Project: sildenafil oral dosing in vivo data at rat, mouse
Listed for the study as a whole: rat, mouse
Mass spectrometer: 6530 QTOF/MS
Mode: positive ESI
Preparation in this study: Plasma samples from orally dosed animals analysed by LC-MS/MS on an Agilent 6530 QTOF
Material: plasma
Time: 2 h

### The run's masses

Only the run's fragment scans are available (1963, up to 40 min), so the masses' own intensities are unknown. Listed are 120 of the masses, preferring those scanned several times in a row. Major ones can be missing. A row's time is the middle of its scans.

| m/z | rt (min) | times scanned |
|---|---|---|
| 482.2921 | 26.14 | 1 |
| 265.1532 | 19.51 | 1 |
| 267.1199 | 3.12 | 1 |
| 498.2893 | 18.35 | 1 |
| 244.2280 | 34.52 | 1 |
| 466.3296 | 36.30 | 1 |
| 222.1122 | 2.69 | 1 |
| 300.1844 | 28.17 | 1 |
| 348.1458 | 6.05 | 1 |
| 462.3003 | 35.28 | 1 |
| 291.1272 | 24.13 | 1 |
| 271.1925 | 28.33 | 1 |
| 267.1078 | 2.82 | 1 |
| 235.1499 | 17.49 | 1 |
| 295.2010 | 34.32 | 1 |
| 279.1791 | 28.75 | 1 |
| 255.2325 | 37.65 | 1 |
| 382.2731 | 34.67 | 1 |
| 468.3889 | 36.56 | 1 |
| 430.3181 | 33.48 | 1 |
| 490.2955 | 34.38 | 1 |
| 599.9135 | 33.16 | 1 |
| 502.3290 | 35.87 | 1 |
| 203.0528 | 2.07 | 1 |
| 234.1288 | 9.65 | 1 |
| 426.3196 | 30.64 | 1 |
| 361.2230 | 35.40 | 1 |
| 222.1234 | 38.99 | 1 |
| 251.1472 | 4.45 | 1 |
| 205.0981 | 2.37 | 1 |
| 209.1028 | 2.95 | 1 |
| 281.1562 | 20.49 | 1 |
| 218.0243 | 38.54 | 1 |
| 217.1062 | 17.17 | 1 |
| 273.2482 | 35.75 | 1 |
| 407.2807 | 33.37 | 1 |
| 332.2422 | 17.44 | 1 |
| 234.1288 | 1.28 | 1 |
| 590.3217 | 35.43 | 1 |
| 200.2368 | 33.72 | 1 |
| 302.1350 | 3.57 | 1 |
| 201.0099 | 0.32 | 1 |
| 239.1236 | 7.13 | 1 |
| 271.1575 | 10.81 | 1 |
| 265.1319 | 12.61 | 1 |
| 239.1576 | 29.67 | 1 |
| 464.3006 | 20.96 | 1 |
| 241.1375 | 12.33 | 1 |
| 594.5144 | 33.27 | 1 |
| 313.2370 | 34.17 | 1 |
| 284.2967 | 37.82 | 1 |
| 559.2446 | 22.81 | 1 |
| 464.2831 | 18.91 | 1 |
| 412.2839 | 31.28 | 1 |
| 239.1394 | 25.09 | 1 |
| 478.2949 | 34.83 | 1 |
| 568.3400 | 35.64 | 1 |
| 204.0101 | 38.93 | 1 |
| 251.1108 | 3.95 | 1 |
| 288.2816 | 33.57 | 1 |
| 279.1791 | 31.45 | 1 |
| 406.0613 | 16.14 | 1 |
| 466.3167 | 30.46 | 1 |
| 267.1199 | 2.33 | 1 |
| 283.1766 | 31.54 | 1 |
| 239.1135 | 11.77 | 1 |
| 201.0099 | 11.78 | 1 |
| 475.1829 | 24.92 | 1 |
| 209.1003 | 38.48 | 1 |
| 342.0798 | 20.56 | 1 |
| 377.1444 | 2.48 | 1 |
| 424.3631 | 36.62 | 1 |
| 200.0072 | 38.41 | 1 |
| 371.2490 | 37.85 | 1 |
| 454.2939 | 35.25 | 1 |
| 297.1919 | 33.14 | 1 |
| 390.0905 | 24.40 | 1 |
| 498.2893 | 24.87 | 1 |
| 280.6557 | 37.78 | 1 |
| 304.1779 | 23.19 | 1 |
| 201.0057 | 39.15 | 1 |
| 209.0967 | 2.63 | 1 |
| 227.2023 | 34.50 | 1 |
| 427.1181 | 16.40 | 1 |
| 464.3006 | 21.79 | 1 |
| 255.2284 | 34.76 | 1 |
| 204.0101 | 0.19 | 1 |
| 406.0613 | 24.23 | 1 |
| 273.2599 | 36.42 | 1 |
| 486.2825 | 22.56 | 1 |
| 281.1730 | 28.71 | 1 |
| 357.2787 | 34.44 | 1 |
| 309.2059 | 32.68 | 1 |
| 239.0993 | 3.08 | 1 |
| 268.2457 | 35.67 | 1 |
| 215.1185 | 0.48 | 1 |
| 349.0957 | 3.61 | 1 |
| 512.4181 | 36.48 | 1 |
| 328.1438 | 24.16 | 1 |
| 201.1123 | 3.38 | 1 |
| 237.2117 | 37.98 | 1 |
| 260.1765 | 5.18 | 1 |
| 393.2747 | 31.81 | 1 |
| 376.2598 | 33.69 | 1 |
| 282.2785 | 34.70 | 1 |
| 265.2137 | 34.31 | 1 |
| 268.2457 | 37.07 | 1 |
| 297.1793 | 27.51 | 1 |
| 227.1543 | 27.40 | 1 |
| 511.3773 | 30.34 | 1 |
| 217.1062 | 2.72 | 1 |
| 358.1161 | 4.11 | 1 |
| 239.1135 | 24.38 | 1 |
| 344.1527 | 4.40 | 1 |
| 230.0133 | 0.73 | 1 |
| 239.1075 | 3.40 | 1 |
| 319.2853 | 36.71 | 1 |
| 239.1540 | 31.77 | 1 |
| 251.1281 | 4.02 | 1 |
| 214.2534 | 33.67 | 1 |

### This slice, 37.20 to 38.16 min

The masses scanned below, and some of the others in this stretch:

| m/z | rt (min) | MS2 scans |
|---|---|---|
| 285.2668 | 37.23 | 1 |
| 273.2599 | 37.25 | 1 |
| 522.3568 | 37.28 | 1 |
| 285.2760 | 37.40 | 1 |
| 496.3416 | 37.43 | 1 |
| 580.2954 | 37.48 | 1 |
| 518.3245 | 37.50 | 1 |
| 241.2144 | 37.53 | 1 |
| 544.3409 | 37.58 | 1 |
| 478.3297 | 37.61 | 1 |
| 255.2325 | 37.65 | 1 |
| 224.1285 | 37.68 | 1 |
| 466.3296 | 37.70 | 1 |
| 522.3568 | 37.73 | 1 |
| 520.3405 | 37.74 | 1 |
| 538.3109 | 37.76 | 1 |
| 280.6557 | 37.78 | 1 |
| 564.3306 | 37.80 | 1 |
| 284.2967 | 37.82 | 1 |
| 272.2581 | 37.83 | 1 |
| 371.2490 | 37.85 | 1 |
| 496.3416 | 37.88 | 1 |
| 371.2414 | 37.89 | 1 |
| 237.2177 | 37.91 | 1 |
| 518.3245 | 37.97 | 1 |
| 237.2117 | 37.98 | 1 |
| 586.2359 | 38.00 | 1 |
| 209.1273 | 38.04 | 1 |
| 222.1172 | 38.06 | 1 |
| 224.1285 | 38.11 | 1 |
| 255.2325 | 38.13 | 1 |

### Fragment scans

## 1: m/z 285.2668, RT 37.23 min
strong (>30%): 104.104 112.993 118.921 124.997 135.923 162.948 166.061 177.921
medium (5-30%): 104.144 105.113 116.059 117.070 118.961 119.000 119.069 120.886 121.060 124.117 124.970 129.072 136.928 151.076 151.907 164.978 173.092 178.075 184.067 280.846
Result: Not annotated.

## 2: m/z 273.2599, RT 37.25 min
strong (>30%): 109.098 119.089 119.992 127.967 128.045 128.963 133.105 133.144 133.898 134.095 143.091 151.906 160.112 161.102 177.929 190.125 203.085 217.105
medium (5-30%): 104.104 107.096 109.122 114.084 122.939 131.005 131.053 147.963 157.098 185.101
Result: No confident match or formula.

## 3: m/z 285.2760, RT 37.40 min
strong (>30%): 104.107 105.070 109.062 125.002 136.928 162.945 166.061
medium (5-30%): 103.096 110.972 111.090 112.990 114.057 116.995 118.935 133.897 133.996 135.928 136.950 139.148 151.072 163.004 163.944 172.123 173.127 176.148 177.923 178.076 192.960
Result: Unassigned.

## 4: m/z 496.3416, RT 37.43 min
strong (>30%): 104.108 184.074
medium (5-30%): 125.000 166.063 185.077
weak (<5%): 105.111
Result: lysophosphatidylcholine; LPC 16:0; C24H50NO7P; [M+H]+. Branching and the place of the chain on the backbone are not determined.
Assigned peaks:
104.108: C5H14NO+
125.000: C2H6O4P+
166.063: C5H13NO3P+
184.074: C5H15NO4P+

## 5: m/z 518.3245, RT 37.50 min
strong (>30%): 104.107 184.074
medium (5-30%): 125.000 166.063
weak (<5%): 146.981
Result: Comes out with scan 4, and together they fit one molecule, C24H50NO7P, as [M+H]+ there and [M+Na]+ here. From this scan alone: Likely formula C26H48NO7P ([M+H]+, ion C26H49NO7P+). (p = 0.89). Likely class: Glycerophospholipids.
Assigned peaks:
104.107: C5H14NO+
125.000: C2H6O4P+
166.063: C5H13NO3P+
184.074: C5H15NO4P+

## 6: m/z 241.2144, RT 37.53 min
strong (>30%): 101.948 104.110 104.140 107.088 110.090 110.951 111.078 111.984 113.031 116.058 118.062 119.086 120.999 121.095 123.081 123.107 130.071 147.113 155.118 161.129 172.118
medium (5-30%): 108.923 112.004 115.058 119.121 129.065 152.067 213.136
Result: Unassigned.

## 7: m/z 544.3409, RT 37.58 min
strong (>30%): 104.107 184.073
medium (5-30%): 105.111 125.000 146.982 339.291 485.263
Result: A weak lead: LPC 20:4, C28H50NO7P, [M+H]+. (p = 0.52).
Assigned peaks:
104.107: C5H14NO+
125.000: C2H6O4P+
184.073: C5H15NO4P+
339.291: C21H39O3+

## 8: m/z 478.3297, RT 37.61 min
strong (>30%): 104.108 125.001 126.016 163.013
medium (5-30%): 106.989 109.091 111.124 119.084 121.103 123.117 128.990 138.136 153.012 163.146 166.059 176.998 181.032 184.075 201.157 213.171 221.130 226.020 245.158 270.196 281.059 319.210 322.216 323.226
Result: Best ion formula, uncertain: C24H49NO6P+. (p = 0.84). Likely class: Glycerophospholipids.
Assigned peaks:
104.108: C5H14NO+
106.989: C2H4O3P+
123.117: C9H15+
125.001: C2H6O4P+
184.075: C12H10NO+
221.130: C10H22O3P+
322.216: C15H33NO4P+ loss of C9H16O2

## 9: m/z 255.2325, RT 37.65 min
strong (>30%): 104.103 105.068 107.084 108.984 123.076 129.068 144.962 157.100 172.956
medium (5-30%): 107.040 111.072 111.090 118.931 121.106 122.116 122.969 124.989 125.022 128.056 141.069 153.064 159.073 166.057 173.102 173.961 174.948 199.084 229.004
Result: Best ion formula, uncertain: C16H31O2+. Much of the strong signal is not assigned to this ion.

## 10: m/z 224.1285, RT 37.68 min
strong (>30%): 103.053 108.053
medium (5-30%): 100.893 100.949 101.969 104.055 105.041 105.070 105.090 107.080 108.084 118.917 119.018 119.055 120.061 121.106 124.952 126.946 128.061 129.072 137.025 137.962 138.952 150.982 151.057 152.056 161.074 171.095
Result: Best ion formula, uncertain: C12H18NO3+. Much of the strong signal is not assigned to this ion.

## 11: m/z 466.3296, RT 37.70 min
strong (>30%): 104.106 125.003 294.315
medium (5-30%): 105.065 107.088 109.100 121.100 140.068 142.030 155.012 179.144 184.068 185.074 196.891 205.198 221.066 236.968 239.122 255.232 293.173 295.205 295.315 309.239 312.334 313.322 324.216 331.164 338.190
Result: Best ion formula, uncertain: C23H49NO6P+. A better scan would help confirm this.

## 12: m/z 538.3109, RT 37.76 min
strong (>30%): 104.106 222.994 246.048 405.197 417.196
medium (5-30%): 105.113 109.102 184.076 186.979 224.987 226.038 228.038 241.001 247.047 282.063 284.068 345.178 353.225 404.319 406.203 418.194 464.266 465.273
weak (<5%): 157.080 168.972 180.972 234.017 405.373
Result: Low-mass fragments fit 109.102 C8H13+, 104.106 C5H14NO+. Commonly read as 104.106 (choline), though other structures fit.

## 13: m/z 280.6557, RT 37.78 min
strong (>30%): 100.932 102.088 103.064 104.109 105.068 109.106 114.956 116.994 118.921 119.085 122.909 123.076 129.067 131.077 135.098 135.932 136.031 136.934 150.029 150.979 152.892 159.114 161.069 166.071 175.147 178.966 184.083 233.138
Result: Unknown.

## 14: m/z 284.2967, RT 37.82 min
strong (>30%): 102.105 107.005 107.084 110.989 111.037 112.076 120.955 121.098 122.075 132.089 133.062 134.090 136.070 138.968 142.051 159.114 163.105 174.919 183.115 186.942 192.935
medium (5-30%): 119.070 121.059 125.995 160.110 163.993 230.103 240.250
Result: Not annotated.

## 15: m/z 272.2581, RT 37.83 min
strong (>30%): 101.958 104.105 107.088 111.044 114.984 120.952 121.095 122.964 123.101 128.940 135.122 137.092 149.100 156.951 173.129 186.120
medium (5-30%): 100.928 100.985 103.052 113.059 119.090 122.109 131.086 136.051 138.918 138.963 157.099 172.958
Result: Best ion formula, uncertain: C16H34NO2+. Much of the strong signal is not assigned to this ion.

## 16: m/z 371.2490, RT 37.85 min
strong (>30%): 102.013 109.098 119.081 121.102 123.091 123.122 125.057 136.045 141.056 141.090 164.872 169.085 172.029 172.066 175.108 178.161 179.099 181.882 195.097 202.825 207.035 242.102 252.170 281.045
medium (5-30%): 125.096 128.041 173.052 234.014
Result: Low-mass fragments fit 121.102 C9H13+, 119.081 C4H11N2O2+.

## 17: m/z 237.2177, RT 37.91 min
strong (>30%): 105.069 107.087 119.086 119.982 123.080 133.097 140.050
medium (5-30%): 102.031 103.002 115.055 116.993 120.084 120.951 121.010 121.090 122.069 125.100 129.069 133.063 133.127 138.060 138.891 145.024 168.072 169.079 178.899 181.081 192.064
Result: Not annotated.

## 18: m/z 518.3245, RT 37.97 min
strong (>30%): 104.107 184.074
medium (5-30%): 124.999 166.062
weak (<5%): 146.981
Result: Likely formula C26H48NO7P ([M+H]+, ion C26H49NO7P+). (p = 0.88). Likely class: Glycerophospholipids.
Assigned peaks:
104.107: C5H14NO+
166.062: C5H13NO3P+
184.074: C5H15NO4P+

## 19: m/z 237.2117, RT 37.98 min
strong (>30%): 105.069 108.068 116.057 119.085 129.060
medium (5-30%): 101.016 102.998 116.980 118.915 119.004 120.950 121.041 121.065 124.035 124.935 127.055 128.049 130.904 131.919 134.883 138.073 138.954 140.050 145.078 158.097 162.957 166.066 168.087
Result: Not annotated.

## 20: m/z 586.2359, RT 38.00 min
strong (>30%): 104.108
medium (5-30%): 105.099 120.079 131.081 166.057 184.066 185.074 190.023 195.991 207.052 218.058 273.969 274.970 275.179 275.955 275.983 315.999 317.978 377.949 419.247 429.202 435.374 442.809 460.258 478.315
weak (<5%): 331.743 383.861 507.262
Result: Best ion formula, uncertain: C23H40NO16+.

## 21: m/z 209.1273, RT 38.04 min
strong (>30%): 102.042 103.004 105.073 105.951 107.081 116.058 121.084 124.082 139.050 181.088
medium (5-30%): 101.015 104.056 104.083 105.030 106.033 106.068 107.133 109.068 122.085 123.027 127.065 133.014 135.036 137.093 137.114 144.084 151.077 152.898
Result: Low-mass fragments fit 139.050 C6H7N2O2+, 107.081 C3H11N2O2+.

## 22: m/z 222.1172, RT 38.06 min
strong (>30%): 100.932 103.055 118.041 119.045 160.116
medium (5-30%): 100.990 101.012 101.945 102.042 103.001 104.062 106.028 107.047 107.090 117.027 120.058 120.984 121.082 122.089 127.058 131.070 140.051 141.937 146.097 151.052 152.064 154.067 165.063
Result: No confident match or formula.

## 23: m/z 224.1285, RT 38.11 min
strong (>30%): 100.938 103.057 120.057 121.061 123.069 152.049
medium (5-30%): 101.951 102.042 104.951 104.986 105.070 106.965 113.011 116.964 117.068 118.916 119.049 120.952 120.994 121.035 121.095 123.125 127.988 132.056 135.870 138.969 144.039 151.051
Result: Best ion formula, uncertain: C12H18NO3+. Much of the strong signal is not assigned to this ion.

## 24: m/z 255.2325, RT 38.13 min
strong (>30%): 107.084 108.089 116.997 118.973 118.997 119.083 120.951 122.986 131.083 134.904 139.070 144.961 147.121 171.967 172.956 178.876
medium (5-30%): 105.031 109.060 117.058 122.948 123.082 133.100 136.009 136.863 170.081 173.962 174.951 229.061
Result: Best ion formula, uncertain: C16H31O2+. Much of the strong signal is not assigned to this ion.

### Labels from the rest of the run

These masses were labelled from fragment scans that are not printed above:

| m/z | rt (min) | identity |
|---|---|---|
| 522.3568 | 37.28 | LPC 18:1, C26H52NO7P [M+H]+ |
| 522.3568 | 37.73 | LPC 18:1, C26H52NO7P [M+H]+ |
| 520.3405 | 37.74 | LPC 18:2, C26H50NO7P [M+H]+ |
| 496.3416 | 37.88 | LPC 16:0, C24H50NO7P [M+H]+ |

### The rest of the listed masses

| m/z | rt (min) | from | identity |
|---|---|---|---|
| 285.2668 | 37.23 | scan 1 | unknown |
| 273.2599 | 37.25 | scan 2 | unknown |
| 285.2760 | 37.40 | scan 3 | unknown |
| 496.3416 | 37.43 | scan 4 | LPC 16:0, C24H50NO7P [M+H]+ |
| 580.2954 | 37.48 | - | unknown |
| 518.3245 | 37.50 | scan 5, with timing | probably C26H48NO7P [M+H]+, though it may just be [M+Na]+ of the molecule that gives 496.3416 (LPC 16:0) |
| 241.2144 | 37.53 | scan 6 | unknown |
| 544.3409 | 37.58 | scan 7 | tentatively LPC 20:4, C28H50NO7P [M+H]+ |
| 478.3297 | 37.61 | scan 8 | tentatively C24H49NO6P+ |
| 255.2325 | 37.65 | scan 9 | tentatively C16H31O2+ (the spectrum may be mixed) |
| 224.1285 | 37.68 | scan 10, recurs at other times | tentatively C12H18NO3+ (the spectrum may be mixed) (perhaps background, or a peak's tail) |
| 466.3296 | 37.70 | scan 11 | tentatively C23H49NO6P+ |
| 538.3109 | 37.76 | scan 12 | unknown |
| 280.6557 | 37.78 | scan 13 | unknown |
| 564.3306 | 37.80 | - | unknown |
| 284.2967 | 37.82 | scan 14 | unknown |
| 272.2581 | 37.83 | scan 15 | tentatively C16H34NO2+ (the spectrum may be mixed) |
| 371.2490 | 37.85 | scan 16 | unknown |
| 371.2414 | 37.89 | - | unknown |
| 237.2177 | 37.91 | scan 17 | unknown |
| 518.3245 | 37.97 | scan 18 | probably C26H48NO7P [M+H]+ |
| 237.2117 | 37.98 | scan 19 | unknown |
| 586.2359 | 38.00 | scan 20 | tentatively C23H40NO16+ |
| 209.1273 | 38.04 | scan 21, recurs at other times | unknown (perhaps background, or a peak's tail) |
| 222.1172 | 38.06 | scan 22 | unknown |
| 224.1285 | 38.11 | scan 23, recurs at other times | tentatively C12H18NO3+ (the spectrum may be mixed) (perhaps background, or a peak's tail) |
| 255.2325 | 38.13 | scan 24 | tentatively C16H31O2+ (the spectrum may be mixed) |